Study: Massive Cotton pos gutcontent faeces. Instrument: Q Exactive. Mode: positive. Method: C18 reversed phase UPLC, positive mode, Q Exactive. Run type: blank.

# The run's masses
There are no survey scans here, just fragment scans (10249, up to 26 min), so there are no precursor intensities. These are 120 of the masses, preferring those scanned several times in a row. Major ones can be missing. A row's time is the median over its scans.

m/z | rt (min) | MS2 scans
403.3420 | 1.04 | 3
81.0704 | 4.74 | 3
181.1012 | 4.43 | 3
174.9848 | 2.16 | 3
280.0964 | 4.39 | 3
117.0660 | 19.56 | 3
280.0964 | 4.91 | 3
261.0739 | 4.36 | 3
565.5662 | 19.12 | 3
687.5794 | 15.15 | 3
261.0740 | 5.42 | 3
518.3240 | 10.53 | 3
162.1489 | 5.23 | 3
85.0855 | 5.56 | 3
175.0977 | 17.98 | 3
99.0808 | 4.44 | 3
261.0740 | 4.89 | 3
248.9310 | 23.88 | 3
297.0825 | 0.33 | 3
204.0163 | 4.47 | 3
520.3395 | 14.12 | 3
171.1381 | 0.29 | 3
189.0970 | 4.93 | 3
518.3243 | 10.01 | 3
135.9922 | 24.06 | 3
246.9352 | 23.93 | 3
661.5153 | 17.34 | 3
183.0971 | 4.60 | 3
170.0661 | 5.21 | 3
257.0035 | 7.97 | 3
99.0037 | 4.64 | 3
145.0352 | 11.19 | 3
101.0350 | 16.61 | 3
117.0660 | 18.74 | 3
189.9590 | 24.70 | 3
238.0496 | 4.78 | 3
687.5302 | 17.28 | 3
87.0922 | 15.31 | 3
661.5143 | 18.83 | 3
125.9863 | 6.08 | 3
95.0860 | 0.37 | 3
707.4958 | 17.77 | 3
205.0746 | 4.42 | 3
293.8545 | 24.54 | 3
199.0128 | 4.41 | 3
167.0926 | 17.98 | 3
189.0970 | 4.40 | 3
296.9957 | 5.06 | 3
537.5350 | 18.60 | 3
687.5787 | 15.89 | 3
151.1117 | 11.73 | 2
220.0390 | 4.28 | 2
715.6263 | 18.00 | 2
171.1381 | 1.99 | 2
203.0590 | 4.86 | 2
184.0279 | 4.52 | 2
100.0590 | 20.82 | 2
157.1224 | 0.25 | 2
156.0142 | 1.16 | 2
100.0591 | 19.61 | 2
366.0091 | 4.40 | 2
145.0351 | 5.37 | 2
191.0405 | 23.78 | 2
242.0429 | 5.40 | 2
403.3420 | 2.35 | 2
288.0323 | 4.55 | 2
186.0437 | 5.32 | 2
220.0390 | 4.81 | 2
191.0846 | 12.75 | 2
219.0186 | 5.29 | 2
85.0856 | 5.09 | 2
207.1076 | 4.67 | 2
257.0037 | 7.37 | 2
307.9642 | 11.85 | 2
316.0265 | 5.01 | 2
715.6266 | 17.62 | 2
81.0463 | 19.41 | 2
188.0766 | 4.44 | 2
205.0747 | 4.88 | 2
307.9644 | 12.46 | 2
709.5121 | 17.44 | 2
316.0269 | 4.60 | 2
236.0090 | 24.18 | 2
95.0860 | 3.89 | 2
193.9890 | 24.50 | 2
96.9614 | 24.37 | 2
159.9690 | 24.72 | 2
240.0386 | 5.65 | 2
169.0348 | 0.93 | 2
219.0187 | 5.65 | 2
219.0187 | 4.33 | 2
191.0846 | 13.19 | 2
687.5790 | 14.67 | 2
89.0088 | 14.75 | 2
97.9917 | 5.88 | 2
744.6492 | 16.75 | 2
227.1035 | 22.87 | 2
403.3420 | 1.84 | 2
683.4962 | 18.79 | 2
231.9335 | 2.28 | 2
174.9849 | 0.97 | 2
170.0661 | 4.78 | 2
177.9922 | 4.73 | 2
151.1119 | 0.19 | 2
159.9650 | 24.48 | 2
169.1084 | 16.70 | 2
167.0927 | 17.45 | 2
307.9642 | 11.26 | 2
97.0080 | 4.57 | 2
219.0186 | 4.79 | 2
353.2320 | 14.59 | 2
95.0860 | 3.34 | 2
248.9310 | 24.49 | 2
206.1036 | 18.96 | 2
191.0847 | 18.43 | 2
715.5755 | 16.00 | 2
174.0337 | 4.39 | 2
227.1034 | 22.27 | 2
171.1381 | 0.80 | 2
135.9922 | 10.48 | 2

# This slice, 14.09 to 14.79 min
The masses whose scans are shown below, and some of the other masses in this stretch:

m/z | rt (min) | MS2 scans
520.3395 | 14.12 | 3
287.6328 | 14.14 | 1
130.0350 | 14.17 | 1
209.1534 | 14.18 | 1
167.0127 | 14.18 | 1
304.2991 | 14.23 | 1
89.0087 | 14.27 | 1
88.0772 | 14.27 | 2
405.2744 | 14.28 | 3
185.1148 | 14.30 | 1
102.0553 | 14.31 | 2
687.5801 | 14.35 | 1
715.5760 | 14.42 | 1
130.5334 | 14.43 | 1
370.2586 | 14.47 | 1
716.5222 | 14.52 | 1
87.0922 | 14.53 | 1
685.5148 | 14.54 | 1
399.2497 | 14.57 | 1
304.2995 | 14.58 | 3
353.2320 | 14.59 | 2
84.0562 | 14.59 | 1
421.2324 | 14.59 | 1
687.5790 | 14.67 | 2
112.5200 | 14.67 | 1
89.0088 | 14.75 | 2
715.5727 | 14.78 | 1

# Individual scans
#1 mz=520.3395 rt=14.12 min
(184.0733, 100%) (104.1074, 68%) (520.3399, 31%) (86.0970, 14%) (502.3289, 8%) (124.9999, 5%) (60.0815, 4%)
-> Level 3: LPC 18:2 | C26H50NO7P | [M+H]+.
Peaks:
520.3399: C26H51NO7P+ (precursor)
502.3289: C26H49NO6P+
184.0733: C5H15NO4P+
124.9999: C2H6O4P+
104.1074: C5H14NO+
86.0970: C5H12N+

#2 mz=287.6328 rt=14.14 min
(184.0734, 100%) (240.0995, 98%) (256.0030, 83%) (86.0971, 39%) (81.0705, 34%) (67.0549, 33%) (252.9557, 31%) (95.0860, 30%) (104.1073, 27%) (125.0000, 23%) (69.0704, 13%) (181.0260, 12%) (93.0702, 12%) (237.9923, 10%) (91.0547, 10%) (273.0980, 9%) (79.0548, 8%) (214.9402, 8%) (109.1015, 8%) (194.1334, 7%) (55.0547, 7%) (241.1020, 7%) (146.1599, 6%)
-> Small ions: 86.0971 C5H12N+, 81.0705 C6H9+, 79.0548 C6H7+, 69.0704 C5H9+, 67.0549 C5H7+, 55.0547 C4H7+. Formula: undetermined. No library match.

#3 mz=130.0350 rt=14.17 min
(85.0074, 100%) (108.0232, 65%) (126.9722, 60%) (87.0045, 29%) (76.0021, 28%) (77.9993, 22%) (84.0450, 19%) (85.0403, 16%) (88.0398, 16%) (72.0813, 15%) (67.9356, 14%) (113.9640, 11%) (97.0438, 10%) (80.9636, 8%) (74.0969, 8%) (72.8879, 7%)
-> Formula: undetermined. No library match.

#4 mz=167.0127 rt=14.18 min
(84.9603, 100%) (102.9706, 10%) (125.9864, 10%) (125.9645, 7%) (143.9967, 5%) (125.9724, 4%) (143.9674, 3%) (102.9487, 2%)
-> Likely inorganic or metal-containing ion.

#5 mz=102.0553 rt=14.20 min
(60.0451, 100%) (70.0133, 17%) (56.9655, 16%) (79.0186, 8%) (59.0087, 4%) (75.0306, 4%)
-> Ion formula C4H8NO2+; adduct and structure open. Class: Carboxylic acids and derivatives.
Peaks:
60.0451: C2H6NO+

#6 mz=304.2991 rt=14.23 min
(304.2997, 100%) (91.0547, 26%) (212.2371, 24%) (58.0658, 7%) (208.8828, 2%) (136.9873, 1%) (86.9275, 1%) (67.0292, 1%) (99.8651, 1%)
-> Benzododecinium, CCCCCCCCCCCC[N+](C)(C)Cc1ccccc1 or a close isomer (C21H38N, [M]+). Class: Benzene and substituted derivatives.
Peaks:
304.2997: C21H38N+ (precursor)
212.2371: C14H30N+
91.0547: C7H7+
58.0658: C3H8N+

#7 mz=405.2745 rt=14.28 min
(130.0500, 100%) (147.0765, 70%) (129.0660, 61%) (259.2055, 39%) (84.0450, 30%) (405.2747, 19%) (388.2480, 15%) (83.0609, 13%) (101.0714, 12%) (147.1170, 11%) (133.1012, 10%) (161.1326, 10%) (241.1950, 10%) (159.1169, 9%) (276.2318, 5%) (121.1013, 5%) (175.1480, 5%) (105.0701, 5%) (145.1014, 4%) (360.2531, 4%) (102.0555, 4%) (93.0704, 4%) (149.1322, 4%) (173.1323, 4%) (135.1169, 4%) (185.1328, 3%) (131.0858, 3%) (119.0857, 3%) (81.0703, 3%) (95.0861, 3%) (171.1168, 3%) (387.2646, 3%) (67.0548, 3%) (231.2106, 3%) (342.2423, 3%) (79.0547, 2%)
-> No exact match. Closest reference: a known compound, CCCCCCCCCCCC(=O)NC(CCC(N)=O)C(=O)O ([M+H]+ 329.2435), shifted by +76.0313 (+C6H4). Ion C23H37N2O4+, neutral C23H36N2O4. The scaffold is a hypothesis.
Peaks:
405.2747: C23H37N2O4+ (precursor)
388.2480: C23H34NO4+
387.2646: C23H35N2O3+
259.2055: C18H27O+
185.1328: C14H17+
173.1323: C13H17+
171.1168: C13H15+
161.1326: C12H17+
159.1169: C12H15+
147.1170: C11H15+
147.0765: C5H11N2O3+
145.1014: C11H13+
133.1012: C10H13+
131.0858: C10H11+
130.0500: C5H8NO3+
129.0660: C5H9N2O2+
102.0555: C4H8NO2+
101.0714: C4H9N2O+
95.0861: C7H11+
93.0704: C7H9+
84.0450: C4H6NO+
83.0609: C4H7N2+
81.0703: C6H9+
67.0548: C5H7+

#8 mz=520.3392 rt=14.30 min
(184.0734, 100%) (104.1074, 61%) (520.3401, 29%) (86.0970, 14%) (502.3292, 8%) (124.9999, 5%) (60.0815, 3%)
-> [M+H]+ of LPC 18:2, C26H50NO7P (rule-based lipid annotation).
Peaks:
520.3401: C26H51NO7P+ (precursor)
502.3292: C26H49NO6P+
184.0734: C5H15NO4P+
124.9999: C2H6O4P+
104.1074: C5H14NO+
86.0970: C5H12N+

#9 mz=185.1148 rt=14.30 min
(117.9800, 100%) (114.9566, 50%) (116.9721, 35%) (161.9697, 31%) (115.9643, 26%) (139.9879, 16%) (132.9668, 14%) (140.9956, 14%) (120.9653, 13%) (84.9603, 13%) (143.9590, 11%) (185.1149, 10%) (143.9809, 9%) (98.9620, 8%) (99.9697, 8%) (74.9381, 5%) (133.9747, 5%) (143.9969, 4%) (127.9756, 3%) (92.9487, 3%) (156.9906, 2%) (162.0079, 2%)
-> Likely inorganic or metal-containing ion.

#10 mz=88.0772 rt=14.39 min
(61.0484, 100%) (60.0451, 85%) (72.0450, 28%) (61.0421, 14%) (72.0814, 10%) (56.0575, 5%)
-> Neutral losses: C2H4 to 60.0451. Small ions: 72.0814 C4H10N+, 72.0450 C3H6NO+, 60.0451 C2H6NO+. Formula: undetermined. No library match.

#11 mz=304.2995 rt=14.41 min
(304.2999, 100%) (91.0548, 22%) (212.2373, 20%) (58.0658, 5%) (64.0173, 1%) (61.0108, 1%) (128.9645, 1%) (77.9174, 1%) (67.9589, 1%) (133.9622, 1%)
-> Benzododecinium, CCCCCCCCCCCC[N+](C)(C)Cc1ccccc1 or a close isomer (C21H38N, [M]+). Class: Benzene and substituted derivatives.
Peaks:
304.2999: C21H38N+ (precursor)
212.2373: C14H30N+
91.0548: C7H7+
58.0658: C3H8N+

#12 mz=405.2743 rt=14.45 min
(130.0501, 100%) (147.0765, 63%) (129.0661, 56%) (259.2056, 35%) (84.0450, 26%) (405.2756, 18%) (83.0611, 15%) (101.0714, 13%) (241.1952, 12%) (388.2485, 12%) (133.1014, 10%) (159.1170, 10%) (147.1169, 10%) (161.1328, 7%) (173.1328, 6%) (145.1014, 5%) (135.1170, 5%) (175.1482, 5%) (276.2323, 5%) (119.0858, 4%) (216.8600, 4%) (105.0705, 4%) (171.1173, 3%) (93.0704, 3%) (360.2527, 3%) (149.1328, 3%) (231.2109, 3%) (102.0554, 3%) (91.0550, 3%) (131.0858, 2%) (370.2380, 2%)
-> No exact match. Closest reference: FA 20:3 amide of glutamine ([M+H]+ 435.3217), shifted by -30.0470 (-C2H6). Ion C23H37N2O4+, neutral C23H36N2O4. Treat the relationship as a lead only.
Peaks:
405.2756: C23H37N2O4+ (precursor)
276.2323: C18H30NO+
259.2056: C18H27O+
241.1952: C18H25+
175.1482: C13H19+
173.1328: C13H17+
171.1173: C13H15+
161.1328: C12H17+
159.1170: C12H15+
149.1328: C11H17+
147.1169: C11H15+
147.0765: C5H11N2O3+
145.1014: C11H13+
135.1170: C10H15+
133.1014: C10H13+
131.0858: C10H11+
130.0501: C5H8NO3+
129.0661: C5H9N2O2+
119.0858: C9H11+
105.0705: C8H9+
102.0554: C4H8NO2+
101.0714: C4H9N2O+
93.0704: C7H9+
91.0550: C7H7+
84.0450: C4H6NO+
83.0611: C4H7N2+

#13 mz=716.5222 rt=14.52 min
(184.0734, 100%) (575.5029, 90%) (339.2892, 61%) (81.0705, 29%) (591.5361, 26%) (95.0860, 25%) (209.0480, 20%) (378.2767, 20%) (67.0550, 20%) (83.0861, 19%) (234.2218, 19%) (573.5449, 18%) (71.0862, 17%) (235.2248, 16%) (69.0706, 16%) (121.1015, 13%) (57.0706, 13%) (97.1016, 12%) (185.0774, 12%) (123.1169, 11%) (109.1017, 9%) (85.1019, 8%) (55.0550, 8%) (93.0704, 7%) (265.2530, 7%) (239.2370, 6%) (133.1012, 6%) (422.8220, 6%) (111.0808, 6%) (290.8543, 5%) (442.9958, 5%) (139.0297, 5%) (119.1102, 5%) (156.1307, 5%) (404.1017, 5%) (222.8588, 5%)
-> Ion formula C39H75NO8P+; adduct and structure open. Class: Glycerophospholipids.
Peaks:
591.5361: C38H71O4+
575.5029: C37H67O4+
573.5449: C35H73O5+
378.2767: C19H41NO4P+
339.2892: C21H39O3+
265.2530: C18H33O+
239.2370: C16H31O+
234.2218: C16H28N+
209.0480: C13H7NO2+•
184.0734: C5H15NO4P+
133.1012: C10H13+
123.1169: C9H15+
121.1015: C9H13+
111.0808: C7H11O+
109.1017: C8H13+
97.1016: C7H13+
95.0860: C7H11+
93.0704: C7H9+
85.1019: C6H13+
83.0861: C6H11+
81.0705: C6H9+
71.0862: C5H11+
69.0706: C5H9+
67.0550: C5H7+
57.0706: C4H9+
55.0550: C4H7+

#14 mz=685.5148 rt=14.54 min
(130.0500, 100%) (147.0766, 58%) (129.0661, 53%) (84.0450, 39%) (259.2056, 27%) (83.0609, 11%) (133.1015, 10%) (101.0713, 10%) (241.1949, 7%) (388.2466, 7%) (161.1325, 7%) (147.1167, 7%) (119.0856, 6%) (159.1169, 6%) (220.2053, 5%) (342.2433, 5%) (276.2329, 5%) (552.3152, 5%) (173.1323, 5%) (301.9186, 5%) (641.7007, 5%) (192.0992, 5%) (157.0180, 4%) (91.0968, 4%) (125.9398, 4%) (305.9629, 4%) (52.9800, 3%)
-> C41H69N2O6+; most likely C41H68N2O6 as [M+H]+. No structure assigned. Class: Carboxylic acids and derivatives.
Peaks:
342.2433: C22H32NO2+
276.2329: C18H30NO+
259.2056: C18H27O+
241.1949: C18H25+
173.1323: C13H17+
161.1325: C12H17+
159.1169: C12H15+
147.1167: C11H15+
147.0766: C5H11N2O3+
133.1015: C10H13+
130.0500: C5H8NO3+
129.0661: C5H9N2O2+
119.0856: C9H11+
101.0713: C4H9N2O+
84.0450: C4H6NO+
83.0609: C4H7N2+

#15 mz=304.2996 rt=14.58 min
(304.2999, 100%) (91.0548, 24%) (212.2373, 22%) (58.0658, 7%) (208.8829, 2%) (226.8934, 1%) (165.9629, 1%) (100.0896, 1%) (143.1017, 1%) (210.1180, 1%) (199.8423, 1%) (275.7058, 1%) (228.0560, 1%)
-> Benzododecinium, CCCCCCCCCCCC[N+](C)(C)Cc1ccccc1 or a close isomer (C21H38N, [M]+). Class: Benzene and substituted derivatives.
Peaks:
304.2999: C21H38N+ (precursor)
212.2373: C14H30N+
91.0548: C7H7+
58.0658: C3H8N+

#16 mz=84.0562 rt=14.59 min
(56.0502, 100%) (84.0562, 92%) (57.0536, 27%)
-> C3H6N3+; most likely C3H5N3 as [M+H]+. No structure assigned.

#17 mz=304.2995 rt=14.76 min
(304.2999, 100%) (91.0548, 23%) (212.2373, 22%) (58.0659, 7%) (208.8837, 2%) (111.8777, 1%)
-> Benzododecinium, CCCCCCCCCCCC[N+](C)(C)Cc1ccccc1 or a close isomer (C21H38N, [M]+). Class: Benzene and substituted derivatives.
Peaks:
304.2999: C21H38N+ (precursor)
212.2373: C14H30N+
91.0548: C7H7+
58.0659: C3H8N+

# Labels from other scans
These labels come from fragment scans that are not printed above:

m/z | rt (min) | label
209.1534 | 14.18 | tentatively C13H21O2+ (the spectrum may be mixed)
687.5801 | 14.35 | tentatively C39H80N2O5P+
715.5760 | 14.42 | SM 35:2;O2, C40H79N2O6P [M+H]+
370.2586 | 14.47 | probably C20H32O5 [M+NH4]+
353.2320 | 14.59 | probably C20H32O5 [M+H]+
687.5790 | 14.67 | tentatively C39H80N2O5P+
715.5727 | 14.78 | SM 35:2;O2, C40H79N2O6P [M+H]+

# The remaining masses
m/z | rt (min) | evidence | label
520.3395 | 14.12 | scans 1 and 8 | LPC 18:2, C26H50NO7P [M+H]+
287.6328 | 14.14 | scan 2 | unknown
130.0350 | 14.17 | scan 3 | unknown
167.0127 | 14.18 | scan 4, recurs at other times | probably an inorganic or metal-containing ion (perhaps background, or a peak's tail)
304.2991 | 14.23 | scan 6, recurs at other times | Benzododecinium or an isomer, C21H38N [M]+, usually a lab contaminant (perhaps background, or a peak's tail)
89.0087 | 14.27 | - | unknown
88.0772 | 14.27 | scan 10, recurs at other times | unknown (perhaps background, or a peak's tail)
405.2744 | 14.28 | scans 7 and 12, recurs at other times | probably C23H36N2O4 [M+H]+ (perhaps background, or a peak's tail)
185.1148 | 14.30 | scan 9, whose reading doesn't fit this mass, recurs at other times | unknown (perhaps background, or a peak's tail)
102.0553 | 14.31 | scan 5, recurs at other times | C4H8NO2+ (perhaps background, or a peak's tail)
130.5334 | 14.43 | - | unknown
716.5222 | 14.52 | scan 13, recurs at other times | C39H75NO8P+ (perhaps background, or a peak's tail)
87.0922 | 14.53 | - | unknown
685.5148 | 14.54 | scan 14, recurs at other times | probably C41H68N2O6 [M+H]+ (perhaps background, or a peak's tail)
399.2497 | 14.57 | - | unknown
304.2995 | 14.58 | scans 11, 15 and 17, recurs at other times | Benzododecinium or an isomer, C21H38N [M]+, usually a lab contaminant (perhaps background, or a peak's tail)
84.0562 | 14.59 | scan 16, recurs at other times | probably C3H5N3 [M+H]+ (perhaps background, or a peak's tail)
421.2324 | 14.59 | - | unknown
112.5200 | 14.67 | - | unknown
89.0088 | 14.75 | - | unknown